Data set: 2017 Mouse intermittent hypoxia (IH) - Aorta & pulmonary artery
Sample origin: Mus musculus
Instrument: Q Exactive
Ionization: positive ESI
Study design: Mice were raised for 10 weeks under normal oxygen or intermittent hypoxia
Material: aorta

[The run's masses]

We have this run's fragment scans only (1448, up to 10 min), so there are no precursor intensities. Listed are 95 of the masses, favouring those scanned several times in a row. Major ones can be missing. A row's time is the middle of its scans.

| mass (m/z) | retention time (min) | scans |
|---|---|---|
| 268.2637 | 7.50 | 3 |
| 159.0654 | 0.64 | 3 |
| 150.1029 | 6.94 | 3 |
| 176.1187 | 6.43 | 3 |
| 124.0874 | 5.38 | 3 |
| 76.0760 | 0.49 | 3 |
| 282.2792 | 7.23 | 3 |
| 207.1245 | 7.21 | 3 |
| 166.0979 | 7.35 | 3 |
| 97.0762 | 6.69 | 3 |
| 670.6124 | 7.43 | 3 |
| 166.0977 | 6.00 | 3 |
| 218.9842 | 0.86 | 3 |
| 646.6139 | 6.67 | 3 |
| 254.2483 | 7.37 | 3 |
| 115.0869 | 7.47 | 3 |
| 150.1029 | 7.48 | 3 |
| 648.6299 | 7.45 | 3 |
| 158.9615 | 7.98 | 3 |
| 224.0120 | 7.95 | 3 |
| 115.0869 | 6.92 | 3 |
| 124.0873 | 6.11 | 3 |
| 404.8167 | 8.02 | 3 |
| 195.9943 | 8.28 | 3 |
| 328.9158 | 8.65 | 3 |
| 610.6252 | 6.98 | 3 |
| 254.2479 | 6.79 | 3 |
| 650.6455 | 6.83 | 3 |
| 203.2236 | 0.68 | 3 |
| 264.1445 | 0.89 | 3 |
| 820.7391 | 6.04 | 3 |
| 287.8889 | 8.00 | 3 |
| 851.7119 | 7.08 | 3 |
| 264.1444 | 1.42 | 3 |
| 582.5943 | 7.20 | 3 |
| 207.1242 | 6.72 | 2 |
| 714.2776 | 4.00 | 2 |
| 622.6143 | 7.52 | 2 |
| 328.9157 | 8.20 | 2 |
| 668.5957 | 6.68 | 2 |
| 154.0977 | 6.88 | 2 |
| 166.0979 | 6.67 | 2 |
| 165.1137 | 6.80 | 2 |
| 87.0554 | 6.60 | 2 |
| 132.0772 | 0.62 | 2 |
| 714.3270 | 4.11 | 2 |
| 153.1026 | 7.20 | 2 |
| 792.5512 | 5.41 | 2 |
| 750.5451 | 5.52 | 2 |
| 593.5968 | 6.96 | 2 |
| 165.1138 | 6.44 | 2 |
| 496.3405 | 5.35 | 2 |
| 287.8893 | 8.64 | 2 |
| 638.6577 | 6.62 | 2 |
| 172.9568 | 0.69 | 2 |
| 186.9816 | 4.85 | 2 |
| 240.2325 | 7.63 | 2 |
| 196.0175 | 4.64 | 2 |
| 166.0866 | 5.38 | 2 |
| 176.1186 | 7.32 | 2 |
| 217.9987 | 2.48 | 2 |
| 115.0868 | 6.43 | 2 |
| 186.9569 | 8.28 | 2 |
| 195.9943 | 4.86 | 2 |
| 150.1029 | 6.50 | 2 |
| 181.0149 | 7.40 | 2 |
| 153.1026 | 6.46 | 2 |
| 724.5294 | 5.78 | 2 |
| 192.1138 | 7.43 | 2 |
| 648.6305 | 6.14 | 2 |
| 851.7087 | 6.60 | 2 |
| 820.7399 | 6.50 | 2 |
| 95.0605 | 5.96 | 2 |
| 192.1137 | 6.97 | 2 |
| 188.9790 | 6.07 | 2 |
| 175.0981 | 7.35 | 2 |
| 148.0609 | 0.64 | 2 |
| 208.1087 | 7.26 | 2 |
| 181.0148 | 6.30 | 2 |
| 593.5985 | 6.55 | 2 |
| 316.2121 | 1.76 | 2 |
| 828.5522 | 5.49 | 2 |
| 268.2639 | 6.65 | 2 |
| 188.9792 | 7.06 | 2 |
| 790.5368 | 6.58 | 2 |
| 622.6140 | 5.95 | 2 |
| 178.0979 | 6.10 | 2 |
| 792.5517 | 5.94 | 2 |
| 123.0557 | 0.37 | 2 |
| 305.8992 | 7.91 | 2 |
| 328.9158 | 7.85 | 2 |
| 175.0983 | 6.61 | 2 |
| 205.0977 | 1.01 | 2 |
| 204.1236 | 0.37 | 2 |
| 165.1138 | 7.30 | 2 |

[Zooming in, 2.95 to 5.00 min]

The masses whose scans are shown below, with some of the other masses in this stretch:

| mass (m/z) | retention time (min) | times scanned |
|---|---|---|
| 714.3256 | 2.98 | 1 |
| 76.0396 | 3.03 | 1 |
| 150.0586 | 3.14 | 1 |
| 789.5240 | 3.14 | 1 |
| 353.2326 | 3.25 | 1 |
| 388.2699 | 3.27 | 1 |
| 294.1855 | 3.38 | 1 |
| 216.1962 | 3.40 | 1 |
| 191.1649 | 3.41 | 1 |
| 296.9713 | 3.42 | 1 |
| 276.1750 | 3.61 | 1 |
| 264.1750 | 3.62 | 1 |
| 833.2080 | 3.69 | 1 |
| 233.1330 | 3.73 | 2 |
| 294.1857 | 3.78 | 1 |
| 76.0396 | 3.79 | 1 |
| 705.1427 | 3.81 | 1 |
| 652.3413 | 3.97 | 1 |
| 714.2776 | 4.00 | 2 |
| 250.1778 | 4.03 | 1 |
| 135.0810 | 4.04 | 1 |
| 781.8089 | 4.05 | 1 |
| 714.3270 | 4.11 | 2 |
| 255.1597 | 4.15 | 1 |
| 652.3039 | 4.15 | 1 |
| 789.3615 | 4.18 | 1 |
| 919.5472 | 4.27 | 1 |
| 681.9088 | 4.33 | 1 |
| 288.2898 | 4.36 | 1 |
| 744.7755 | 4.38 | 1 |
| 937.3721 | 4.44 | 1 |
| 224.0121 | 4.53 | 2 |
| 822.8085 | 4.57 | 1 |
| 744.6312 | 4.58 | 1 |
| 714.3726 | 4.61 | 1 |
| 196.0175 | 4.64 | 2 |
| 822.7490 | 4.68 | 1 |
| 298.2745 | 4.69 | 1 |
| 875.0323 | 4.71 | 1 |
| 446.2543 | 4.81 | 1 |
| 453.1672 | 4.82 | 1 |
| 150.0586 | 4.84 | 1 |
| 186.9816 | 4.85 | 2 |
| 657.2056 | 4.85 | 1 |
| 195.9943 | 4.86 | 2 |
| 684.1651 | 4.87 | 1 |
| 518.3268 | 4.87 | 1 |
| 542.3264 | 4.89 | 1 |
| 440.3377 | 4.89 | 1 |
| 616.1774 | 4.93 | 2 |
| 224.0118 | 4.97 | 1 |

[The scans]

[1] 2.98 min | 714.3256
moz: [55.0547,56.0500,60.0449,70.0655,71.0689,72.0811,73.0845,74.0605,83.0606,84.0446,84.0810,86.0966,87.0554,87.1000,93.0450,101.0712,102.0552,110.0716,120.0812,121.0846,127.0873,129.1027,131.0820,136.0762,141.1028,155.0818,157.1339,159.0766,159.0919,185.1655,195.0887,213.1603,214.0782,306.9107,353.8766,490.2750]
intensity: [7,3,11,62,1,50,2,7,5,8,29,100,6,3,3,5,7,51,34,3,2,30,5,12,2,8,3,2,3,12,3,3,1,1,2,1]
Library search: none. Formula: undetermined. Low-mass fragments fit 155.0818 C7H11N2O2+, 136.0762 C8H10NO+, 131.0820 C5H11N2O2+, 129.1027 C6H13N2O+, 120.0812 C8H10N+, 110.0716 C5H8N3+, 102.0552 C4H8NO2+, 101.0712 C4H9N2O+, 87.0554 C3H7N2O+, 86.0966 C5H12N+, 84.0810 C5H10N+, 84.0446 C4H6NO+, 83.0606 C4H7N2+, 74.0605 C3H8NO+, 72.0811 C4H10N+, 70.0655 C4H8N+, 60.0449 C2H6NO+, 55.0547 C4H7+.

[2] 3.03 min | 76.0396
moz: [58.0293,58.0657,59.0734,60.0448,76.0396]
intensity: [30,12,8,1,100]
Ion formula probably C2H6NO2+.
Candidates for C2H5NO2 [M+H]+, with the chance of each: Glycine, NCC(=O)O: 18%; 2-hydroxyacetamide, NC(=O)CO: 10%; 2-aminooxiran-2-ol, NC1(O)CO1: 5%; 3-aminooxiran-2-ol, NC1OC1O: 4%; Acetohydroxamic acid, CC(=O)NO: 4%; something else: 59%
Peak formulas, by exact mass: 58.0293 C2H4NO+ (H2O lost); 76.0396 precursor

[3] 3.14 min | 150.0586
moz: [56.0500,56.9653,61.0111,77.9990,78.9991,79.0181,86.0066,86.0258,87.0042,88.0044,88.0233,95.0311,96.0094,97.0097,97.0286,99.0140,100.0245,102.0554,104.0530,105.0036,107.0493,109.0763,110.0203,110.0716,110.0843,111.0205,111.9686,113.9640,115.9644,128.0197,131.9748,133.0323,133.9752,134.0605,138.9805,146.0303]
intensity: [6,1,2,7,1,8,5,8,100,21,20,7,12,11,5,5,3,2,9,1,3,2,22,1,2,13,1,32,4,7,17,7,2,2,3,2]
Composition C5H12NO2S+; not identified further. Some main peaks are unassigned, so the spectrum may be mixed.

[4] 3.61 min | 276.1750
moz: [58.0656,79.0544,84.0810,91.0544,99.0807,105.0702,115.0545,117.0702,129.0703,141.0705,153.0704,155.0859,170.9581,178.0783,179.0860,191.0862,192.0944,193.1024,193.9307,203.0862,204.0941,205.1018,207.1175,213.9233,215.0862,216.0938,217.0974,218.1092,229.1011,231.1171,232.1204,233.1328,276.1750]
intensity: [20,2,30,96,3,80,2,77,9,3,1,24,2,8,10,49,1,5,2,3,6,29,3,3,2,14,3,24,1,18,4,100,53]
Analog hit: Nortriptyline | CNCCC=C1c2ccccc2CCc2ccccc21 | [M+H]+ | delta +12.0000 | +C. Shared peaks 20, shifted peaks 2. That gives C20H21N ([M+H]+). The scaffold is a hypothesis.
Peak formulas, by exact mass: 79.0544 C6H7+ (C14H15N lost); 91.0544 C7H7+ (C13H15N lost); 105.0702 C8H9+ (C12H13N lost); 115.0545 C9H7+ (C11H15N lost); 117.0702 C9H9+ (C11H13N lost); 129.0703 C10H9+ (C10H13N lost); 141.0705 C11H9+ (C9H13N lost); 153.0704 C12H9+ (C8H13N lost); 155.0859 C12H11+ (C8H11N lost); 179.0860 C14H11+ (C6H11N lost); 191.0862 C15H11+ (C5H11N lost); 193.1024 C15H13+ (C5H9N lost); 203.0862 C16H11+ (C4H11N lost); 205.1018 C16H13+ (C4H9N lost); 207.1175 C16H15+ (C4H7N lost); 216.0938 C17H12+•; 218.1092 C17H14+•; 231.1171 C18H15+ (C2H7N lost); 233.1328 C18H17+ (C2H5N lost); 276.1750 precursor

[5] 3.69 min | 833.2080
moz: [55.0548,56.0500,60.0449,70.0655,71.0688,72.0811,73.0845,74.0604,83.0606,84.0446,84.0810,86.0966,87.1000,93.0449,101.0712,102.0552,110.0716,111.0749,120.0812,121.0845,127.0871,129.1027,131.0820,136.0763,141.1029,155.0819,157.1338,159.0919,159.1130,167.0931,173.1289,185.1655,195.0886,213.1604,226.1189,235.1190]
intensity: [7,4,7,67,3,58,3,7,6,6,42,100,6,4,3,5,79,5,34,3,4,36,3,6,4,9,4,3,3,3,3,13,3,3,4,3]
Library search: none. Formula: undetermined. Low-mass fragments fit 155.0819 C7H11N2O2+, 136.0763 C8H10NO+, 129.1027 C6H13N2O+, 120.0812 C8H10N+, 110.0716 C5H8N3+, 86.0966 C5H12N+, 84.0810 C5H10N+, 84.0446 C4H6NO+, 83.0606 C4H7N2+, 74.0604 C3H8NO+, 72.0811 C4H10N+, 70.0655 C4H8N+, 60.0449 C2H6NO+, 55.0548 C4H7+.

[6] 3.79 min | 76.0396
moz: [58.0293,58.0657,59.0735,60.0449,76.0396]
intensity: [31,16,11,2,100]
Ion formula probably C2H6NO2+.
Candidates for C2H5NO2 [M+H]+, with the chance of each: Glycine, NCC(=O)O: 18%; 2-hydroxyacetamide, NC(=O)CO: 10%; 2-aminooxiran-2-ol, NC1(O)CO1: 5%; 3-aminooxiran-2-ol, NC1OC1O: 4%; Acetohydroxamic acid, CC(=O)NO: 4%; something else: 59%
Peak formulas, by exact mass: 58.0293 C2H4NO+ (H2O lost); 76.0396 precursor

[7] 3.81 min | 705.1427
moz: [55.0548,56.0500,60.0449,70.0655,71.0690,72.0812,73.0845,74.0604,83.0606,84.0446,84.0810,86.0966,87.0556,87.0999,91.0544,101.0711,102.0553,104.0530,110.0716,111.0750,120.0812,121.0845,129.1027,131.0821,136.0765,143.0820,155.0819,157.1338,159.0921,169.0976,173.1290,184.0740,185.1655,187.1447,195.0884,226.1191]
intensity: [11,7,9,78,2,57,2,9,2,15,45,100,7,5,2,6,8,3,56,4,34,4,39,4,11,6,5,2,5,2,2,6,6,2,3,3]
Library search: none. Formula: undetermined. Low-mass fragments fit 143.0820 C6H11N2O2+, 136.0765 C8H10NO+, 129.1027 C6H13N2O+, 120.0812 C8H10N+, 110.0716 C5H8N3+, 102.0553 C4H8NO2+, 101.0711 C4H9N2O+, 87.0556 C3H7N2O+, 86.0966 C5H12N+, 84.0810 C5H10N+, 84.0446 C4H6NO+, 74.0604 C3H8NO+, 72.0812 C4H10N+, 70.0655 C4H8N+, 60.0449 C2H6NO+, 56.0500 C3H6N+, 55.0548 C4H7+.

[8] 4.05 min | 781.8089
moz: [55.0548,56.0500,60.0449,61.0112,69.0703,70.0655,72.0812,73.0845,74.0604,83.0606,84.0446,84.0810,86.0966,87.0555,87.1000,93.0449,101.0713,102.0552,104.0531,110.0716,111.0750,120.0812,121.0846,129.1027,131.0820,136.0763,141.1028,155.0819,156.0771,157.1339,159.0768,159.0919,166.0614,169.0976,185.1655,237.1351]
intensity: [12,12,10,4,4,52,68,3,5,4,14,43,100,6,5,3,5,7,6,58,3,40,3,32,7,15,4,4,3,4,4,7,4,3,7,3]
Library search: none. Formula: undetermined. Low-mass fragments fit 159.0919 C10H11N2+, 136.0763 C8H10NO+, 131.0820 C5H11N2O2+, 129.1027 C6H13N2O+, 120.0812 C8H10N+, 110.0716 C5H8N3+, 102.0552 C4H8NO2+, 101.0713 C4H9N2O+, 87.0555 C3H7N2O+, 86.0966 C5H12N+, 84.0810 C5H10N+, 84.0446 C4H6NO+, 72.0812 C4H10N+, 70.0655 C4H8N+, 60.0449 C2H6NO+, 56.0500 C3H6N+, 55.0548 C4H7+.

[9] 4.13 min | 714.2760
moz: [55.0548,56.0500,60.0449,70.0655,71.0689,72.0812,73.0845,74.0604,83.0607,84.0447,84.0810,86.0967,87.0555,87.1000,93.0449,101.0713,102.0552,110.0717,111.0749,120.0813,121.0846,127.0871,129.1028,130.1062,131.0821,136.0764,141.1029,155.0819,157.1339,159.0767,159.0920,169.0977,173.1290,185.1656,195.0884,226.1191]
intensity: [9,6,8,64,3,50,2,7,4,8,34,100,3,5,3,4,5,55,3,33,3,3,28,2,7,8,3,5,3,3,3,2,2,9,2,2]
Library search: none. Formula: undetermined. Low-mass fragments fit 136.0764 C8H10NO+, 131.0821 C5H11N2O2+, 129.1028 C6H13N2O+, 120.0813 C8H10N+, 110.0717 C5H8N3+, 86.0967 C5H12N+, 84.0810 C5H10N+, 84.0447 C4H6NO+, 74.0604 C3H8NO+, 72.0812 C4H10N+, 70.0655 C4H8N+, 60.0449 C2H6NO+, 56.0500 C3H6N+, 55.0548 C4H7+.

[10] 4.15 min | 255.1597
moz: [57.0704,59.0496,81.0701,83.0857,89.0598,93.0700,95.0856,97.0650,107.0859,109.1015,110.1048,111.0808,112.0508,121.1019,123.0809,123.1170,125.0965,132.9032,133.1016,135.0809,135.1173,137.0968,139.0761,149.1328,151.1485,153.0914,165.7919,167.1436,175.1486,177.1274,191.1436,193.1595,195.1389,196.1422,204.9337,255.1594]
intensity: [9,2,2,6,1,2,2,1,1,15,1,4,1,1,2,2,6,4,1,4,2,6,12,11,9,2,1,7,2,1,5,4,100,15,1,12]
Likely formula C14H22O4 ([M+H]+, ion C14H23O4+).
Peak formulas, by exact mass: 57.0704 C4H9+ (C10H14O4 lost); 83.0857 C6H11+ (C8H12O4 lost); 109.1015 C8H13+ (C6H10O4 lost); 111.0808 C7H11O+ (C7H12O3 lost); 125.0965 C8H13O+ (C6H10O3 lost); 135.0809 C9H11O+ (C5H12O3 lost); 137.0968 C9H13O+ (C5H10O3 lost); 139.0761 C8H11O2+ (C6H12O2 lost); 149.1328 C11H17+ (C3H6O4 lost); 151.1485 C11H19+ (C3H4O4 lost); 167.1436 C11H19O+ (C3H4O3 lost); 191.1436 C13H19O+ (CH2O2 + H2O lost); 195.1389 C12H19O2+ (C2H4O2 lost); 255.1594 precursor

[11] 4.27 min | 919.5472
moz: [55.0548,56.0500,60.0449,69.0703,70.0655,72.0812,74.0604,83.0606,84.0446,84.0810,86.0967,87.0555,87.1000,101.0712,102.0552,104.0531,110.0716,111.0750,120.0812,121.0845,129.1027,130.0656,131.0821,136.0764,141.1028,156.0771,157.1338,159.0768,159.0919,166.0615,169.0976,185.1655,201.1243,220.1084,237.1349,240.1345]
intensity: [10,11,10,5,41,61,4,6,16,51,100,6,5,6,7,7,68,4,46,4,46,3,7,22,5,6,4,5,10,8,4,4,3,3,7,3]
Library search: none. Formula: undetermined. Low-mass fragments fit 159.0919 C10H11N2+, 156.0771 C6H10N3O2+, 141.1028 C7H13N2O+, 136.0764 C8H10NO+, 131.0821 C5H11N2O2+, 129.1027 C6H13N2O+, 120.0812 C8H10N+, 110.0716 C5H8N3+, 102.0552 C4H8NO2+, 101.0712 C4H9N2O+, 87.0555 C3H7N2O+, 86.0967 C5H12N+, 84.0810 C5H10N+, 84.0446 C4H6NO+, 83.0606 C4H7N2+, 72.0812 C4H10N+, 70.0655 C4H8N+, 60.0449 C2H6NO+, 56.0500 C3H6N+, 55.0548 C4H7+.

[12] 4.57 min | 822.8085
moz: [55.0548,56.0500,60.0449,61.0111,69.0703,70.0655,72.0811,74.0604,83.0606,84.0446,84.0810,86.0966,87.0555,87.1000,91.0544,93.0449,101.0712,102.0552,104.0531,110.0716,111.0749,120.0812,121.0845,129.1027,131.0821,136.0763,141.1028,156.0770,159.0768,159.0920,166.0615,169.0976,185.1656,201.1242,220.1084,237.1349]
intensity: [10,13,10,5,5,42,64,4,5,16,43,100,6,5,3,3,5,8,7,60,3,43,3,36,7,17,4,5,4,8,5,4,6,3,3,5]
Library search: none. Formula: undetermined. Low-mass fragments fit 159.0920 C10H11N2+, 136.0763 C8H10NO+, 131.0821 C5H11N2O2+, 129.1027 C6H13N2O+, 120.0812 C8H10N+, 110.0716 C5H8N3+, 102.0552 C4H8NO2+, 101.0712 C4H9N2O+, 87.0555 C3H7N2O+, 86.0966 C5H12N+, 84.0810 C5H10N+, 84.0446 C4H6NO+, 83.0606 C4H7N2+, 72.0811 C4H10N+, 70.0655 C4H8N+, 69.0703 C5H9+, 60.0449 C2H6NO+, 56.0500 C3H6N+, 55.0548 C4H7+.

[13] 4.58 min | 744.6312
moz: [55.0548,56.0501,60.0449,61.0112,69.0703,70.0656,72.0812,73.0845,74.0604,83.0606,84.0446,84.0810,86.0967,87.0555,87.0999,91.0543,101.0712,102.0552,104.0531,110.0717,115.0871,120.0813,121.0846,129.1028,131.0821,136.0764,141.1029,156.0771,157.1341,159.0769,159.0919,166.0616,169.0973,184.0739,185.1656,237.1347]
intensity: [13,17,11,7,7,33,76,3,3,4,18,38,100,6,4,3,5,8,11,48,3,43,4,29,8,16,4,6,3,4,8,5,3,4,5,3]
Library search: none. Formula: undetermined. Low-mass fragments fit 159.0919 C10H11N2+, 156.0771 C6H10N3O2+, 136.0764 C8H10NO+, 131.0821 C5H11N2O2+, 129.1028 C6H13N2O+, 120.0813 C8H10N+, 110.0717 C5H8N3+, 102.0552 C4H8NO2+, 101.0712 C4H9N2O+, 87.0555 C3H7N2O+, 86.0967 C5H12N+, 84.0810 C5H10N+, 84.0446 C4H6NO+, 72.0812 C4H10N+, 70.0656 C4H8N+, 69.0703 C5H9+, 60.0449 C2H6NO+, 56.0501 C3H6N+, 55.0548 C4H7+.

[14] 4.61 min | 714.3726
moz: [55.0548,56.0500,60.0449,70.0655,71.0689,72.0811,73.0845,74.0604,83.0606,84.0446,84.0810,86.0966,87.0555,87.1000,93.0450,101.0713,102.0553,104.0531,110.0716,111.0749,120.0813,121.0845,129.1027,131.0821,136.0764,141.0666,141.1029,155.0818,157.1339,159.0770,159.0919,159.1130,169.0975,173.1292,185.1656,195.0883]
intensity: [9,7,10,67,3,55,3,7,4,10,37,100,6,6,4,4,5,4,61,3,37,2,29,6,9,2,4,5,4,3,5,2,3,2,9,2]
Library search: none. Formula: undetermined. Low-mass fragments fit 136.0764 C8H10NO+, 131.0821 C5H11N2O2+, 129.1027 C6H13N2O+, 120.0813 C8H10N+, 110.0716 C5H8N3+, 87.0555 C3H7N2O+, 86.0966 C5H12N+, 84.0810 C5H10N+, 84.0446 C4H6NO+, 74.0604 C3H8NO+, 72.0811 C4H10N+, 70.0655 C4H8N+, 60.0449 C2H6NO+, 56.0500 C3H6N+, 55.0548 C4H7+.

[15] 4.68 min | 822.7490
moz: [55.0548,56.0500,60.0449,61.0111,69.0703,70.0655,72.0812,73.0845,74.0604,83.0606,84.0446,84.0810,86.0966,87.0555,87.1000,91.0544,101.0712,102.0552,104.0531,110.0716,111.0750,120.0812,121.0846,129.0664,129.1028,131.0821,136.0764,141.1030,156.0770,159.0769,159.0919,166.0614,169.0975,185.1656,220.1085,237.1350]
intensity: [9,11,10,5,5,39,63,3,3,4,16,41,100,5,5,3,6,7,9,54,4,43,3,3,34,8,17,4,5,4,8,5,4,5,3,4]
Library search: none. Formula: undetermined. Low-mass fragments fit 159.0919 C10H11N2+, 156.0770 C6H10N3O2+, 136.0764 C8H10NO+, 131.0821 C5H11N2O2+, 129.1028 C6H13N2O+, 120.0812 C8H10N+, 110.0716 C5H8N3+, 102.0552 C4H8NO2+, 101.0712 C4H9N2O+, 87.0555 C3H7N2O+, 86.0966 C5H12N+, 84.0810 C5H10N+, 84.0446 C4H6NO+, 72.0812 C4H10N+, 70.0655 C4H8N+, 60.0449 C2H6NO+, 56.0500 C3H6N+, 55.0548 C4H7+.

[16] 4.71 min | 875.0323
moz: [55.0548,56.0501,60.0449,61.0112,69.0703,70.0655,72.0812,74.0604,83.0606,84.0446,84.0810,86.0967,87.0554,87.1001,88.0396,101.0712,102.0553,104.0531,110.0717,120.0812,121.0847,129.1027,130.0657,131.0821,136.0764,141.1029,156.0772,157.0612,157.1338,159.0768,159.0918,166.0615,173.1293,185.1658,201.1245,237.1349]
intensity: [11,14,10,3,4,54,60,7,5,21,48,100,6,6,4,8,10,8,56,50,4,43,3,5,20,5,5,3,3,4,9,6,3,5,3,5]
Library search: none. Formula: undetermined. Low-mass fragments fit 159.0918 C10H11N2+, 141.1029 C7H13N2O+, 136.0764 C8H10NO+, 131.0821 C5H11N2O2+, 129.1027 C6H13N2O+, 120.0812 C8H10N+, 110.0717 C5H8N3+, 102.0553 C4H8NO2+, 101.0712 C4H9N2O+, 87.0554 C3H7N2O+, 86.0967 C5H12N+, 84.0810 C5H10N+, 84.0446 C4H6NO+, 74.0604 C3H8NO+, 72.0812 C4H10N+, 70.0655 C4H8N+, 60.0449 C2H6NO+, 56.0501 C3H6N+, 55.0548 C4H7+.

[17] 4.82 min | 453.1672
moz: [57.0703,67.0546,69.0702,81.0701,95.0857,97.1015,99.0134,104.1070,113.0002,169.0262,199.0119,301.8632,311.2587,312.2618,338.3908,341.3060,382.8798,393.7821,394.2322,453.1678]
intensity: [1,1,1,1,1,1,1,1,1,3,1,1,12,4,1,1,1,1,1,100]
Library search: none. Formula: undetermined. Low-mass fragments fit 104.1070 C5H14NO+, 97.1015 C7H13+, 95.0857 C7H11+, 81.0701 C6H9+, 69.0702 C5H9+, 67.0546 C5H7+, 57.0703 C4H9+.

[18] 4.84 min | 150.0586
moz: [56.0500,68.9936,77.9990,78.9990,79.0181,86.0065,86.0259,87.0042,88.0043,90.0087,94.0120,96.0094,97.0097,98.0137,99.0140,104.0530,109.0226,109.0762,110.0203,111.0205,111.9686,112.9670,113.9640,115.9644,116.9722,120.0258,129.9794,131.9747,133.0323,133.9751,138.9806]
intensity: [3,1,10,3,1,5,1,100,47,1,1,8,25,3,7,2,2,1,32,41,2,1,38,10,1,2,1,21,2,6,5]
Composition C5H12NO2S+; not identified further. Some main peaks are unassigned, so the spectrum may be mixed.

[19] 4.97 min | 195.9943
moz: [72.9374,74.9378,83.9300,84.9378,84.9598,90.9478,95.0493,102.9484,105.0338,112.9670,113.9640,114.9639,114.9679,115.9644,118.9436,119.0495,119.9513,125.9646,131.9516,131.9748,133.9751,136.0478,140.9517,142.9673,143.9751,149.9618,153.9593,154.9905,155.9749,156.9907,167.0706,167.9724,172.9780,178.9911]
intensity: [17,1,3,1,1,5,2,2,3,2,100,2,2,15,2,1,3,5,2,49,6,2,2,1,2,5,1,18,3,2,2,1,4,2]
Likely inorganic or metal-containing ion.

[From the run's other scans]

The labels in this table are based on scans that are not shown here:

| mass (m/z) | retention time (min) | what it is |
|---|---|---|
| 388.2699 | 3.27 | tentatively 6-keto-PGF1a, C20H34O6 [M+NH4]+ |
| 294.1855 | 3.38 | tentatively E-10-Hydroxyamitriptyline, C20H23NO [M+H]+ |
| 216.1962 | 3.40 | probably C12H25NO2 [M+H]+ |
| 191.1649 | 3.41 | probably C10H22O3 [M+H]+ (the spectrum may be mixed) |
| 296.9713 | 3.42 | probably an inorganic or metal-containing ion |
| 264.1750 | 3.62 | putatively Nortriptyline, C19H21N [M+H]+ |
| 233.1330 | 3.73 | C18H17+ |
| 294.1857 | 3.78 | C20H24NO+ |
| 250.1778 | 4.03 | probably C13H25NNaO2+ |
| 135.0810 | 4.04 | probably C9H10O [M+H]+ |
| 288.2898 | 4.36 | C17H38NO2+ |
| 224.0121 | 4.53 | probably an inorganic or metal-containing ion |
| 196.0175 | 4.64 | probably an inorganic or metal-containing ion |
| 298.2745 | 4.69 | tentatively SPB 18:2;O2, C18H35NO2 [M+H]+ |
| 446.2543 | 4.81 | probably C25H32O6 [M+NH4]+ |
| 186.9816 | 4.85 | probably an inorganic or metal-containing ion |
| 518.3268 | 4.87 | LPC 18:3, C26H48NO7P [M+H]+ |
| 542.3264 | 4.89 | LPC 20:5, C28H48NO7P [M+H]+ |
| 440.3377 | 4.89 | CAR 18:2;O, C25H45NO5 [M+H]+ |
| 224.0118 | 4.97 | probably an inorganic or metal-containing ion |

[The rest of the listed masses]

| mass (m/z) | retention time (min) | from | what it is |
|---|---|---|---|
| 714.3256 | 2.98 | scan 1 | unknown |
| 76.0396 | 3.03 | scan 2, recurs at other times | tentatively C2H6NO2+ (perhaps background, or a peak's tail) |
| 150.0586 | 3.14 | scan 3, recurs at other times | probably C5H12NO2S+ (the spectrum may be mixed) (perhaps background, or a peak's tail) |
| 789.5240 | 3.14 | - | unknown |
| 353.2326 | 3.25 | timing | probably [M+H-H2O]+ of the molecule that gives 388.2699 (tentatively 6-keto-PGF1a) |
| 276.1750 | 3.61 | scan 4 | probably C20H21N [M+H]+ |
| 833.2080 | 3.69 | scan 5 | unknown |
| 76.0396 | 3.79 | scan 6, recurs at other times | tentatively C2H6NO2+ (perhaps background, or a peak's tail) |
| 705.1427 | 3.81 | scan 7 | unknown |
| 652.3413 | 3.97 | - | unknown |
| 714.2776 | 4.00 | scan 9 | unknown |
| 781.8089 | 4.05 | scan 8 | unknown |
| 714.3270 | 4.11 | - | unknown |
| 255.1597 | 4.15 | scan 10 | probably C14H22O4 [M+H]+ |
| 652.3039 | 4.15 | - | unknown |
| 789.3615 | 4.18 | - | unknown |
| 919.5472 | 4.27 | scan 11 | unknown |
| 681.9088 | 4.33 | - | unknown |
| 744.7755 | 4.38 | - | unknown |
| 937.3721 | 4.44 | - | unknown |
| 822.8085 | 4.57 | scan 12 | unknown |
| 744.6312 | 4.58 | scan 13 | unknown |
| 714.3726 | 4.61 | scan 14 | unknown |
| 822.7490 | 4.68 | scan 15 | unknown |
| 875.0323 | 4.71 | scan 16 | unknown |
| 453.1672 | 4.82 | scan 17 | unknown |
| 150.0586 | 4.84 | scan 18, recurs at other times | probably C5H12NO2S+ (the spectrum may be mixed) (perhaps background, or a peak's tail) |
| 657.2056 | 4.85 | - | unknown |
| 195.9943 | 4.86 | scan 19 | probably an inorganic or metal-containing ion |
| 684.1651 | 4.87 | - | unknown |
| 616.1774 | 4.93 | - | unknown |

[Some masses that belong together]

- At 3.27 min, 2 masses probably come from one molecule, tentatively 6-keto-PGF1a (C20H34O6): 388.2699 [M+NH4]+ and 353.2326 [M+H-H2O]+.